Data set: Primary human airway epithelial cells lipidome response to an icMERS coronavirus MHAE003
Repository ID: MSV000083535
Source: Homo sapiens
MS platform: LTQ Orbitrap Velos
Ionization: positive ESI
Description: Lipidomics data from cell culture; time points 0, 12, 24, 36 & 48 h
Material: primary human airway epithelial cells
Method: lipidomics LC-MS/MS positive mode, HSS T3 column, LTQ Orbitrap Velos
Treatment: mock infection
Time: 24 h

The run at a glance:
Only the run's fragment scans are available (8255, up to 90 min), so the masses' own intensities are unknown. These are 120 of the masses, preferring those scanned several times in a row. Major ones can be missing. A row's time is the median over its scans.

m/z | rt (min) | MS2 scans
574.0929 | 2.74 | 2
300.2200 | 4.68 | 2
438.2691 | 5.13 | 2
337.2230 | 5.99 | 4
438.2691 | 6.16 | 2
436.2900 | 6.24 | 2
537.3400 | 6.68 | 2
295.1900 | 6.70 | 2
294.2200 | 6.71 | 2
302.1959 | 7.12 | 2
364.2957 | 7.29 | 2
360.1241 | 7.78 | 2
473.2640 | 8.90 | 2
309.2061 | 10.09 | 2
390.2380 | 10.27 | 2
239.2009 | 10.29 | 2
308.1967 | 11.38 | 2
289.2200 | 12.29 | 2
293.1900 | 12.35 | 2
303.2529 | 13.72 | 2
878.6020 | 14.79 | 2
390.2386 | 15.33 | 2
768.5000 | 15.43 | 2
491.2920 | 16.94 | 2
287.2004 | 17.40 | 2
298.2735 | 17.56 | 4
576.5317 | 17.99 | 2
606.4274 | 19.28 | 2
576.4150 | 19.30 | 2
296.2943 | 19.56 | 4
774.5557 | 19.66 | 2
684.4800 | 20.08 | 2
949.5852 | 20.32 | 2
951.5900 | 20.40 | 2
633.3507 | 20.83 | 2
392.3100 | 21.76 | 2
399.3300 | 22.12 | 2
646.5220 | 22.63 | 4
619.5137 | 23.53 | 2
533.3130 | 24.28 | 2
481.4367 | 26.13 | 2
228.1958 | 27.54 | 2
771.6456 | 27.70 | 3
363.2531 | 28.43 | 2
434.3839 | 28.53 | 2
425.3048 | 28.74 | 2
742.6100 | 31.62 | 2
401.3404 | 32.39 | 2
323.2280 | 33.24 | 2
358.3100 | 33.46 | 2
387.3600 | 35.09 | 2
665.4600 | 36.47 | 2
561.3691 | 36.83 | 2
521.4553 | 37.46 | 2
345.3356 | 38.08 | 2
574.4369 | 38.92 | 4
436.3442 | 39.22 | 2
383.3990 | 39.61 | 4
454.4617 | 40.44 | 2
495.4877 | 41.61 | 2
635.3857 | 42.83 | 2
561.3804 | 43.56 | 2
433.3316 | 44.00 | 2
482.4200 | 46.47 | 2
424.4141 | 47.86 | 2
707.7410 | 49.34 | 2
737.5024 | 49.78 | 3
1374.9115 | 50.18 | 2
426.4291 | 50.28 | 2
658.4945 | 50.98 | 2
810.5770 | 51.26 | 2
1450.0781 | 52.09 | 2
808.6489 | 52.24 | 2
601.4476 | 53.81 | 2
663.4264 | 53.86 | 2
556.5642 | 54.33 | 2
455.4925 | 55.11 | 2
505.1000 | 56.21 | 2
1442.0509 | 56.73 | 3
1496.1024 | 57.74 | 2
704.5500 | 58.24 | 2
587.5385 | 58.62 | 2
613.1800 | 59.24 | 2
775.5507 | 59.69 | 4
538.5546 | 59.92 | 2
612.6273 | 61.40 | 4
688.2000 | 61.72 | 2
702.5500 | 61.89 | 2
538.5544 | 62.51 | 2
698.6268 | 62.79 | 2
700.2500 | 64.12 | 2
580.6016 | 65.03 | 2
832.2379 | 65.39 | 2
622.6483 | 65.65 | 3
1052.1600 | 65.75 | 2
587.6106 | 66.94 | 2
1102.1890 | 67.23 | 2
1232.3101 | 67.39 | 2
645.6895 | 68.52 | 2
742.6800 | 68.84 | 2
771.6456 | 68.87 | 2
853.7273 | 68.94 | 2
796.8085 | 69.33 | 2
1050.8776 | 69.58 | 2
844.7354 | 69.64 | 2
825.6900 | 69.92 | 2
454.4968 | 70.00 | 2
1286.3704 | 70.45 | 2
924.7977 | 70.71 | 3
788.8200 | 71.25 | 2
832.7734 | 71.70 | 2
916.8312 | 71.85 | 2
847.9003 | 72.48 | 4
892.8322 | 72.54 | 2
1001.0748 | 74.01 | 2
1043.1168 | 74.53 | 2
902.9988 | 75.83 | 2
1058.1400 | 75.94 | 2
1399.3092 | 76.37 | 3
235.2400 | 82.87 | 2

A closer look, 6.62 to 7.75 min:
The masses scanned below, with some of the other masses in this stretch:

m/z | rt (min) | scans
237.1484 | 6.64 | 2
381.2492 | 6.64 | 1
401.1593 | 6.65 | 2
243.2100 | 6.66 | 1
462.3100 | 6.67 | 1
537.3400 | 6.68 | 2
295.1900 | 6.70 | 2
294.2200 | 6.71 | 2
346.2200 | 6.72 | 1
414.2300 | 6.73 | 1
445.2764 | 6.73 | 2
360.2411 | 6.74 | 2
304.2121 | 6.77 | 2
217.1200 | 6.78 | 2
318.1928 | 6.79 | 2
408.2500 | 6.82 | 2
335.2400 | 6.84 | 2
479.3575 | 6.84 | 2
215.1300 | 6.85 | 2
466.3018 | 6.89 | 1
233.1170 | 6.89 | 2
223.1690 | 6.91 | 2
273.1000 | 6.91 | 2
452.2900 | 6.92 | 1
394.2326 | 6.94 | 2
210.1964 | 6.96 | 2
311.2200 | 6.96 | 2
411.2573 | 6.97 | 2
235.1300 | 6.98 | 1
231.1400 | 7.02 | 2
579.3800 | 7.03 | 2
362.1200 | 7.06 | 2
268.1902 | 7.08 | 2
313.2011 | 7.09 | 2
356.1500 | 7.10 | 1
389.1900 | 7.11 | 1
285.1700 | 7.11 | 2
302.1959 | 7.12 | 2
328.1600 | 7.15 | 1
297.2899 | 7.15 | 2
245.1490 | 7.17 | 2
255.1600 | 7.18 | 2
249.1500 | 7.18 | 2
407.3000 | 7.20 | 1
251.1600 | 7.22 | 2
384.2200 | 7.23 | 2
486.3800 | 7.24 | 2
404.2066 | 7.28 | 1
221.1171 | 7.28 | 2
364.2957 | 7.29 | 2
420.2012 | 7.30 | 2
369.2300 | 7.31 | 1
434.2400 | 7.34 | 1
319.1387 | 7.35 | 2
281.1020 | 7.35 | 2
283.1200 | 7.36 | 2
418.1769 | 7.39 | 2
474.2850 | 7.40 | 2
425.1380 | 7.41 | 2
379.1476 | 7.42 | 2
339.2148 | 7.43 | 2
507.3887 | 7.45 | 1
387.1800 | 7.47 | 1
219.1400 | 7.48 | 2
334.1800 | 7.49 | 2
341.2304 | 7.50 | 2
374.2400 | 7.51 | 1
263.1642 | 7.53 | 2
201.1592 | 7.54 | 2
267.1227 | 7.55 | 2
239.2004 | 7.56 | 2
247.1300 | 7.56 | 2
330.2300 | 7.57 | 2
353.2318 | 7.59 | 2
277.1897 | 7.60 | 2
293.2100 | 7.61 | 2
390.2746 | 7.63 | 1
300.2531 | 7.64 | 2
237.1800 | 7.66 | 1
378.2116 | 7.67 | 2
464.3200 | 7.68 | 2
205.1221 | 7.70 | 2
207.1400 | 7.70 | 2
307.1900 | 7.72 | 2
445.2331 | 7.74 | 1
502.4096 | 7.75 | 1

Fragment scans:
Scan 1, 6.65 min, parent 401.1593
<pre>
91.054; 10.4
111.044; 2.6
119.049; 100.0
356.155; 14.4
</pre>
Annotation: C22H25O7+; most likely C22H24O7 as [M+H]+. No structure assigned. (p = 0.80).
Possible structures for C22H24O7 [M+H]+ (probability):
  Cc1ccc(C(=O)OCC2OC(O)C(C)(O)C2OC(=O)c2ccc(C)cc2)cc1 48%
  COC(=O)CC(OC(=O)c1ccccc1C)C(O)COC(=O)c1ccccc1C 5%
  none of these 47%
Annotated peaks:
  91.054: C7H7+
  119.049: C8H7O+

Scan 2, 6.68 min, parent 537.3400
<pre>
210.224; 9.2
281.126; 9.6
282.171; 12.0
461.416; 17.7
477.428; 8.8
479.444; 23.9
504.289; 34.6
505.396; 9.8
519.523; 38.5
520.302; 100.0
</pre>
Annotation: Likely siloxane background ion. This scan alone may not settle the call. (p = 0.93)

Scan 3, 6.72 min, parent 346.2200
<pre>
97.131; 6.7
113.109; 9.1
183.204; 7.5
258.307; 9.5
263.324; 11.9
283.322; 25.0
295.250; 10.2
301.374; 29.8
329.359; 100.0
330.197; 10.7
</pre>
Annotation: Tentative composition C17H32NO6+. This scan alone may not settle the call. Some main peaks are unassigned, so the spectrum may be mixed.

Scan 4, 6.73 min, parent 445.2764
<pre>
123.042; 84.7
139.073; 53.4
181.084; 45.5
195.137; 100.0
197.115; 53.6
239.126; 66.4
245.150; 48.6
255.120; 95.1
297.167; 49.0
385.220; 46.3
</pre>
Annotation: No formula scored well. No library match.

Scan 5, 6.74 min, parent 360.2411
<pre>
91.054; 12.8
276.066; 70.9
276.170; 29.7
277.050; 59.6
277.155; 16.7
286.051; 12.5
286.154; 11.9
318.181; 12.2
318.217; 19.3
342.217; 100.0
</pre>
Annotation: Fragments with one fitting formula: 91.054 C7H7+. No formula scored well. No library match.

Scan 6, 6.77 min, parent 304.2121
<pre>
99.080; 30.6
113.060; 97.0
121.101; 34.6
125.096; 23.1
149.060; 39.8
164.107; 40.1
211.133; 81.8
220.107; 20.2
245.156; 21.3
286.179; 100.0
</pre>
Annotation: Tentative formulas, best first: C15H30NO5+, score 0.48. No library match.

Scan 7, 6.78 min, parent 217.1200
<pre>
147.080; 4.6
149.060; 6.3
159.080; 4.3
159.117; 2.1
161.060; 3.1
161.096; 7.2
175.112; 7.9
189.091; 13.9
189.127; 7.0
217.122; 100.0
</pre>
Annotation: C14H17O2+; most likely C14H16O2 as [M+H]+. No structure assigned. (p = 0.76).
Annotated peaks:
  147.080: C10H11O+ loss of C4H6O
  149.060: C9H9O2+ loss of C5H8
  159.080: C11H11O+ loss of C3H6O
  159.117: C12H15+ loss of C2H2O2
  161.060: C10H9O2+ loss of C4H8
  161.096: C11H13O+ loss of C3H4O
  175.112: C12H15O+ loss of C2H2O
  189.091: C12H13O2+ loss of C2H4
  189.127: C13H17O+ loss of CO
  217.122: C14H17O2+ (precursor)

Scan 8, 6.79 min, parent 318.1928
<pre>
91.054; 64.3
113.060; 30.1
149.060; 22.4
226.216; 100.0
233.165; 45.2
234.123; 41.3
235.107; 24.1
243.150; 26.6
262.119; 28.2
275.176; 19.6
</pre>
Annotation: Fragments with one fitting formula: 91.054 C7H7+. Often a marker: 91.054 (benzyl or tropylium); isomers are possible. No formula scored well. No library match.

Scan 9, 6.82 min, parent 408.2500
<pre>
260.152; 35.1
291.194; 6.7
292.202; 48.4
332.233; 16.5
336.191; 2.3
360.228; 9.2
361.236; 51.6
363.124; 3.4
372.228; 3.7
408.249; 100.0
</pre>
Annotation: Tentative formulas, best first: C21H34N3O5+, score 0.12. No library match.

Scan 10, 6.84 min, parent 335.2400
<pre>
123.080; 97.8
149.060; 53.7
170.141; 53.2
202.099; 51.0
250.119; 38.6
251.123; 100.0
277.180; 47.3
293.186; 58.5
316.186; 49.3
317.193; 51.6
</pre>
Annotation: No formula scored well. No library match.

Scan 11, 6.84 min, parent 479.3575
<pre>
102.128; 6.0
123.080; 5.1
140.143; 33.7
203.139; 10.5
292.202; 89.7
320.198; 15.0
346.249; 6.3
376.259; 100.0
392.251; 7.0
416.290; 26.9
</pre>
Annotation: Fragments with one fitting formula: 140.143 C9H18N+, 102.128 C6H16N+. No formula scored well. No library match.

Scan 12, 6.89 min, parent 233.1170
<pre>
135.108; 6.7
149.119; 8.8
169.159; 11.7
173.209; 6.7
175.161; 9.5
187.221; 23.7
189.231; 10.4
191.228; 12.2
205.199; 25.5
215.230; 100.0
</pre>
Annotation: Ion formula C14H17O3+; adduct and structure open. This scan alone may not settle the call. Some main peaks are unassigned, so the spectrum may be mixed.

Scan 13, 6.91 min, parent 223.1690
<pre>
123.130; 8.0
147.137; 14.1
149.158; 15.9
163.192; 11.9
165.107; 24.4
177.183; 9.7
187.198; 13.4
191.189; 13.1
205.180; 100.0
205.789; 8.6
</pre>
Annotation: Ion formula C14H23O2+; adduct and structure open. This scan alone may not settle the call. Some main peaks are unassigned, so the spectrum may be mixed.

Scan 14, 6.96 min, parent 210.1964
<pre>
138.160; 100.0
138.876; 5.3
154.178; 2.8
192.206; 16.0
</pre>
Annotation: Ion formula C12H24N3+; adduct and structure open. This scan alone may not settle the call. Some main peaks are unassigned, so the spectrum may be mixed.

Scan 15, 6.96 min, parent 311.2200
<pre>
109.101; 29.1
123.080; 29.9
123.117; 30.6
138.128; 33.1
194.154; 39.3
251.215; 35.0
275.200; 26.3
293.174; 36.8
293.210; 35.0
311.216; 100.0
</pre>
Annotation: Tentative composition C18H31O4+. (p = 0.59).
Annotated peaks:
  109.101: C8H13+
  123.080: C8H11O+ loss of C10H20O3
  123.117: C9H15+ loss of C9H16O4
  275.200: C18H27O2+ loss of 2 H2O
  293.210: C18H29O3+ loss of H2O

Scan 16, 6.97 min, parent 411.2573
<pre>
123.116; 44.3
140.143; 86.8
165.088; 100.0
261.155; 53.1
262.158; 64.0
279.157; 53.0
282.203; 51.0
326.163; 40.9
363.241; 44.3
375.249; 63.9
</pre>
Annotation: Fragments with one fitting formula: 140.143 C9H18N+, 123.116 C9H15+. No formula scored well. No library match.

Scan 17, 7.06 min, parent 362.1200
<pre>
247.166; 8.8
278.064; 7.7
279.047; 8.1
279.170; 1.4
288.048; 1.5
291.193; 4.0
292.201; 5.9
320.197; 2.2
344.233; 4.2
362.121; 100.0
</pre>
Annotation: Tentative formulas, best first: C14H24N3O4S2+, score 0.23. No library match.

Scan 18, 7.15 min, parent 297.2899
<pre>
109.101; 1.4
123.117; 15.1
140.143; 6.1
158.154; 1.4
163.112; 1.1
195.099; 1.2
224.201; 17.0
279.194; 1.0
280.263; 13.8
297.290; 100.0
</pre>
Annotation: C18H37N2O+; most likely C18H36N2O as [M+H]+. No structure assigned. (p = 0.91).
Possible structures for C18H36N2O [M+H]+ (probability):
  N-(2,2,6,6-tetramethylpiperidin-4-yl)nonanamide, CCCCCCCCC(=O)NC1CC(C)(C)NC(C)(C)C1 13%
  none of these 87%
Annotated peaks:
  109.101: C8H13+ loss of C10H24N2O
  123.117: C9H15+ loss of C9H22N2O
  140.143: C9H18N+ loss of C9H19NO
  158.154: C9H20NO+ loss of C9H17N
  163.112: C11H15O+
  224.201: C14H26NO+ loss of C4H11N
  280.263: C18H34NO+ loss of NH3
  297.290: C18H37N2O+ (precursor)

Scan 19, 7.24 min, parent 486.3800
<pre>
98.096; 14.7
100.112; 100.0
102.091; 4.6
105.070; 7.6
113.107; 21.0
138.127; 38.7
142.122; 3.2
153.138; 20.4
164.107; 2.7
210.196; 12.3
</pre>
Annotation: Fragments with one fitting formula: 153.138 C9H17N2+, 138.127 C9H16N+, 113.107 C6H13N2+, 105.070 C8H9+, 100.112 C6H14N+, 98.096 C6H12N+. Tentative formulas, best first: C28H48N5O2+, score 0.29. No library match.

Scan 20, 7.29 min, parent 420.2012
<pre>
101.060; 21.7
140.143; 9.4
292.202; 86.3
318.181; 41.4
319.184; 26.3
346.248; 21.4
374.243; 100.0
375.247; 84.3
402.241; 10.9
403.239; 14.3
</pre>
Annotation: Fragments with one fitting formula: 140.143 C9H18N+. No formula scored well. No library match.

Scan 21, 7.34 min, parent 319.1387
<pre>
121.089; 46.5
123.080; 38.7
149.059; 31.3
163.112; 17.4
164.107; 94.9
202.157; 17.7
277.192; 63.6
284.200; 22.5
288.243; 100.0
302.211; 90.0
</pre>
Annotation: No formula scored well. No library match.

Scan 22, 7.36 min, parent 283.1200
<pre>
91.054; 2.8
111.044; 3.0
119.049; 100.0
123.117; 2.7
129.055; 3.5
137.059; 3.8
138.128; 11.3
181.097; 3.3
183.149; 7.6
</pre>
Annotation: Fragments with one fitting formula: 138.128 C9H16N+. Tentative formulas, best first: C14H20ClN2O2+, score 0.20. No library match.

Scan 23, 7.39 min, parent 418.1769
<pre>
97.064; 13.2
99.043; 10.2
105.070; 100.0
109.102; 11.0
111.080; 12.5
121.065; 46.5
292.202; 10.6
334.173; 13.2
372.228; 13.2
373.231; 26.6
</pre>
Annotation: Fragments with one fitting formula: 109.102 C8H13+, 105.070 C8H9+. Tentative formulas, best first: C22H29NO5P+, score 0.34. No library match.

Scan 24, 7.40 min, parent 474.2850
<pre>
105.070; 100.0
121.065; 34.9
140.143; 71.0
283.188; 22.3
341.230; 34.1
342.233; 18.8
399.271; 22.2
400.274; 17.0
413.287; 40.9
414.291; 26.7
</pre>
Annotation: Fragments with one fitting formula: 140.143 C9H18N+, 105.070 C8H9+. No formula scored well. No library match.

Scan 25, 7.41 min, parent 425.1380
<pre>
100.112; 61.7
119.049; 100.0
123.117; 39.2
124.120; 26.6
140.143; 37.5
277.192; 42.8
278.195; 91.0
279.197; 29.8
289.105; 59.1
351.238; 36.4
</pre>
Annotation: Fragments with one fitting formula: 140.143 C9H18N+, 123.117 C9H15+, 100.112 C6H14N+. No formula scored well. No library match.

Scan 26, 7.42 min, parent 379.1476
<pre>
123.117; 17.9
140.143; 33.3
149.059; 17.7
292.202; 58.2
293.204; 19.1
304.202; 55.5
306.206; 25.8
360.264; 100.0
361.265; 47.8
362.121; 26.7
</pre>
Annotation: Precursor loses NH3 to 362.121. Fragments with one fitting formula: 140.143 C9H18N+, 123.117 C9H15+. No formula scored well. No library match.

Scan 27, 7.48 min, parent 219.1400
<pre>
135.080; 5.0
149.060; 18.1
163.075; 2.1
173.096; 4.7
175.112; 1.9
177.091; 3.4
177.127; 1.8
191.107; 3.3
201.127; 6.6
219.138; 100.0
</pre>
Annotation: C14H19O2+; most likely C14H18O2 as [M+H]+. No structure assigned. (p = 0.75).
Annotated peaks:
  135.080: C9H11O+ loss of C5H8O
  149.060: C9H9O2+ loss of C5H10
  163.075: C10H11O2+ loss of C4H8
  173.096: C12H13O+ loss of C2H6O
  175.112: C12H15O+ loss of C2H4O
  177.091: C11H13O2+ loss of C3H6
  177.127: C12H17O+ loss of C2H2O
  191.107: C12H15O2+ loss of C2H4
  201.127: C14H17O+ loss of H2O
  219.138: C14H19O2+ (precursor)

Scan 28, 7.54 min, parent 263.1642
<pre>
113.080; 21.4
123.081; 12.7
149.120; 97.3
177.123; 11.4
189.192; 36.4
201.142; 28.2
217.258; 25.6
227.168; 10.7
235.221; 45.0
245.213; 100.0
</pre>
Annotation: Ion formula C16H23O3+; adduct and structure open. This scan alone may not settle the call. Some main peaks are unassigned, so the spectrum may be mixed.

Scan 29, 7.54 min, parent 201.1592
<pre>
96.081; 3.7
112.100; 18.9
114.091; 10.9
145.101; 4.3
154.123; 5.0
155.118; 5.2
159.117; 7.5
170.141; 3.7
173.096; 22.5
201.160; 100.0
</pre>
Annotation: Tentative composition C10H21N2O2+. This scan alone may not settle the call. (p = 0.73).
Annotated peaks:
  96.081: C6H10N+ loss of C4H11NO2
  114.091: C6H12NO+ loss of C4H9NO
  154.123: C9H16NO+ loss of CH5NO
  155.118: C8H15N2O+ loss of C2H6O
  201.160: C10H21N2O2+ (precursor)

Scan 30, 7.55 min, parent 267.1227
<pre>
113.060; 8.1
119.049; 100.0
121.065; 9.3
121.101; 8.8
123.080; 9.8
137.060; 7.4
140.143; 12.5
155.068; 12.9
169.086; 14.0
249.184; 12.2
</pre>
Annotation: Tentative composition C14H19O5+. (p = 0.59).
Annotated peaks:
  113.060: C6H9O2+ loss of C8H10O3
  119.049: C8H7O+ loss of C6H12O4
  121.065: C8H9O+ loss of C6H10O4
  121.101: C9H13+ loss of C5H6O5
  123.080: C8H11O+ loss of C6H8O4
  137.060: C8H9O2+ loss of C6H10O3
  169.086: C9H13O3+ loss of C5H6O2

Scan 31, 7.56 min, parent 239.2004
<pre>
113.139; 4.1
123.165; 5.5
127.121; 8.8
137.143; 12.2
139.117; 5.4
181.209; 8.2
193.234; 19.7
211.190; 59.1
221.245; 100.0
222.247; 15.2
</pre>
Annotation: Tentative composition C15H27O2+. This scan alone may not settle the call. Some main peaks are unassigned, so the spectrum may be mixed.

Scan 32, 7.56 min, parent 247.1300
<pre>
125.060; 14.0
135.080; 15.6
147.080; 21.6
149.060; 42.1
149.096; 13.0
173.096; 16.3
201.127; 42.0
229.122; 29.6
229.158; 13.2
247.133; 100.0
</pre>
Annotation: No formula scored well. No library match.

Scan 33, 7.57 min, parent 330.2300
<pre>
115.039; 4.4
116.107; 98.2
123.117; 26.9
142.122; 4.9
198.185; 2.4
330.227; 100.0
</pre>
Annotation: Fragments with one fitting formula: 123.117 C9H15+. Tentative formulas, best first: C16H33N3O2P+, score 0.16. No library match.

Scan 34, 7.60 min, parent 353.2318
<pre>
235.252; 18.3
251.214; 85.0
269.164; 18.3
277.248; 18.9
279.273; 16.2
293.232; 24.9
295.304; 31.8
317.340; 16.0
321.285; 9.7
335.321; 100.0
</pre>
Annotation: Tentative composition C20H33O5+. This scan alone may not settle the call. Some main peaks are unassigned, so the spectrum may be mixed.

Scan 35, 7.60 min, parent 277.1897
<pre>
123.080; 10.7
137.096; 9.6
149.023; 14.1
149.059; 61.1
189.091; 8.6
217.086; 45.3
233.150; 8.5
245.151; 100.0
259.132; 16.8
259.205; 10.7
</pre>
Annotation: No formula scored well. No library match.

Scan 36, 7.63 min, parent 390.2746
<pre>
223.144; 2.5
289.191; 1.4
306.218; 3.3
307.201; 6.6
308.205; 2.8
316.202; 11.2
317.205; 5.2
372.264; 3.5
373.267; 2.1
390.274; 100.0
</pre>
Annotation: Tentative composition C22H36N3O3+. (p = 0.65).
Annotated peaks:
  223.144: C12H19N2O2+ loss of C10H17NO
  289.191: C17H25N2O2+ loss of C5H11NO
  306.218: C17H28N3O2+ loss of C5H8O
  307.201: C17H27N2O3+ loss of C5H9N
  316.202: C18H26N3O2+ loss of C4H10O
  372.264: C22H34N3O2+ loss of H2O
  390.274: C22H36N3O3+ (precursor)

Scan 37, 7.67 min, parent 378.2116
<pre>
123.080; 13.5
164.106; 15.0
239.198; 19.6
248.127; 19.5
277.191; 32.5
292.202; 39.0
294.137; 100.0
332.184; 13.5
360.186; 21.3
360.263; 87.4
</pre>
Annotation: Tentative composition C17H32NO8+. This spectrum alone may not be enough to confirm it.

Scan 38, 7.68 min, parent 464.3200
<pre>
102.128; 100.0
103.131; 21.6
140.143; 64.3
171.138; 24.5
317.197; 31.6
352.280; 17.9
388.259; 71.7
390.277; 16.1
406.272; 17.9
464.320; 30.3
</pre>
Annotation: Fragments with one fitting formula: 140.143 C9H18N+, 102.128 C6H16N+. No formula scored well. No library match.

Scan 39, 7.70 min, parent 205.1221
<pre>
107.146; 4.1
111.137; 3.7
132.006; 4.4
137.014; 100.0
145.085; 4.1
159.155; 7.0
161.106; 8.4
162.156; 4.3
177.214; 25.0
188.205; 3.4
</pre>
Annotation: Ion formula C13H17O2+; adduct and structure open. This scan alone may not settle the call. Some main peaks are unassigned, so the spectrum may be mixed.

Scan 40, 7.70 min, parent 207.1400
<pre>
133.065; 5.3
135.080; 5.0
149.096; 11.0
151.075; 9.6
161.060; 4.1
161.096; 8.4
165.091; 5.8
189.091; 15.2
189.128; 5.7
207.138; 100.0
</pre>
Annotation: Ion formula C13H19O2+; adduct and structure open. (p = 0.92).
Annotated peaks:
  133.065: C9H9O+ loss of C4H10O
  135.080: C9H11O+ loss of C4H8O
  149.096: C10H13O+ loss of C3H6O
  151.075: C9H11O2+ loss of C4H8
  161.096: C11H13O+ loss of C2H6O
  165.091: C10H13O2+ loss of C3H6
  189.128: C13H17O+ loss of H2O
  207.138: C13H19O2+ (precursor)

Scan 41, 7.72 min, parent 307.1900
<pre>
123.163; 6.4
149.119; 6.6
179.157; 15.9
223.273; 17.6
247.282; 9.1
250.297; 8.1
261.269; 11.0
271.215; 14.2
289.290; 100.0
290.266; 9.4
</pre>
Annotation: Tentative composition C18H27O4+. This scan alone may not settle the call. Some main peaks are unassigned, so the spectrum may be mixed.

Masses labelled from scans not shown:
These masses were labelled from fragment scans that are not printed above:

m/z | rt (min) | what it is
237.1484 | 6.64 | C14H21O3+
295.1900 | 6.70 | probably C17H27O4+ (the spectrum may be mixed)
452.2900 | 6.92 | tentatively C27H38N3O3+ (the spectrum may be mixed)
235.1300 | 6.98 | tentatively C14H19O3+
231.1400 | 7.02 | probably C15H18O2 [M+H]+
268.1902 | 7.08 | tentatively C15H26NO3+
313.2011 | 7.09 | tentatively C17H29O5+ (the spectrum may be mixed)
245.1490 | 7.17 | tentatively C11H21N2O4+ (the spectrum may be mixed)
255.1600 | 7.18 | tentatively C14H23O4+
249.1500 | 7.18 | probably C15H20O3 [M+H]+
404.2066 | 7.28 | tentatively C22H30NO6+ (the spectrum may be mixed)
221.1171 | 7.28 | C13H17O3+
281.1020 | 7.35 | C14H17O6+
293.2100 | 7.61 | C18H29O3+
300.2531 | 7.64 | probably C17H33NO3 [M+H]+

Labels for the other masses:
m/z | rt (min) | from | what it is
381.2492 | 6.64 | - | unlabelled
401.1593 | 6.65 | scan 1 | probably C22H24O7 [M+H]+
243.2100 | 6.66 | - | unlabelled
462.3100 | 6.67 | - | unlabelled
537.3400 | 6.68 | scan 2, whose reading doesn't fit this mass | unlabelled
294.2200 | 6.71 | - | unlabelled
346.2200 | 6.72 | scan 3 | tentatively C17H32NO6+ (the spectrum may be mixed)
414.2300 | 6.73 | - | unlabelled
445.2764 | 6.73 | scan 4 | unlabelled
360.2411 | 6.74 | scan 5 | unlabelled
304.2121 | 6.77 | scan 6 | unlabelled
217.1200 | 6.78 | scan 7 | probably C14H16O2 [M+H]+
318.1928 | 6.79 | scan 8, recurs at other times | unlabelled (perhaps background, or a peak's tail)
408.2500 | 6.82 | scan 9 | unlabelled
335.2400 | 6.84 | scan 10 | unlabelled
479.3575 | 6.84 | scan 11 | unlabelled
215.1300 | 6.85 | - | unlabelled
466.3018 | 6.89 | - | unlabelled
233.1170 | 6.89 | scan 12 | probably C14H17O3+ (the spectrum may be mixed)
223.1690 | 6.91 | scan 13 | probably C14H23O2+ (the spectrum may be mixed)
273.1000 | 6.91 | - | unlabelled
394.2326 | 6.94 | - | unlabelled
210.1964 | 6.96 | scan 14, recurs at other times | probably C12H24N3+ (the spectrum may be mixed) (perhaps background, or a peak's tail)
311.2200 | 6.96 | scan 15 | tentatively C18H31O4+
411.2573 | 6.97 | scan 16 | unlabelled
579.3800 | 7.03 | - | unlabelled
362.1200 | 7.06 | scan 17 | unlabelled
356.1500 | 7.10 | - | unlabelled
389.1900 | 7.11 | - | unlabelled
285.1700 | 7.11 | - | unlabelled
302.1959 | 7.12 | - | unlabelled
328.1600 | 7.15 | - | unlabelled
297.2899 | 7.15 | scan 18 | probably C18H36N2O [M+H]+
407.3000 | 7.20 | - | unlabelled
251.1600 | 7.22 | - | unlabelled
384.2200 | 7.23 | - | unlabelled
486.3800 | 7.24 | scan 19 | unlabelled
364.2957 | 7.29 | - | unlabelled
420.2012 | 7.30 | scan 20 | unlabelled
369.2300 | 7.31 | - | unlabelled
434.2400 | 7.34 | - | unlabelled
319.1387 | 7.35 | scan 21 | unlabelled
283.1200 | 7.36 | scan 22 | unlabelled
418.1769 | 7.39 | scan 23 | unlabelled
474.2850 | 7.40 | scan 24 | unlabelled
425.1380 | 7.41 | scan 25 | unlabelled
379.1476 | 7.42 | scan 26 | unlabelled
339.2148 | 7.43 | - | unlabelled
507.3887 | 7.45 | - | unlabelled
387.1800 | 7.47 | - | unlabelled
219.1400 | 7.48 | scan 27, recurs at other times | probably C14H18O2 [M+H]+ (perhaps background, or a peak's tail)
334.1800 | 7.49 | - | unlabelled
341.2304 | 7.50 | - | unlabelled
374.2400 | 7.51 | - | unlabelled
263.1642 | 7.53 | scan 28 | probably C16H23O3+ (the spectrum may be mixed)
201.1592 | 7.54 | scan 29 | tentatively C10H21N2O2+
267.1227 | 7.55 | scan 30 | tentatively C14H19O5+
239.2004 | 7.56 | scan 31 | tentatively C15H27O2+ (the spectrum may be mixed)
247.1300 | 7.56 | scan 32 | unlabelled
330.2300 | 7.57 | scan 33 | unlabelled
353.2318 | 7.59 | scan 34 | tentatively C20H33O5+ (the spectrum may be mixed)
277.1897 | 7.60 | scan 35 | unlabelled
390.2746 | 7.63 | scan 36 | tentatively C22H36N3O3+
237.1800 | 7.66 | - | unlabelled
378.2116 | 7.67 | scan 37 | tentatively C17H32NO8+
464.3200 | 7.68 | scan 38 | unlabelled
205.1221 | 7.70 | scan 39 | probably C13H17O2+ (the spectrum may be mixed)
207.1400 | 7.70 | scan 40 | C13H19O2+
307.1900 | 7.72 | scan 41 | tentatively C18H27O4+ (the spectrum may be mixed)
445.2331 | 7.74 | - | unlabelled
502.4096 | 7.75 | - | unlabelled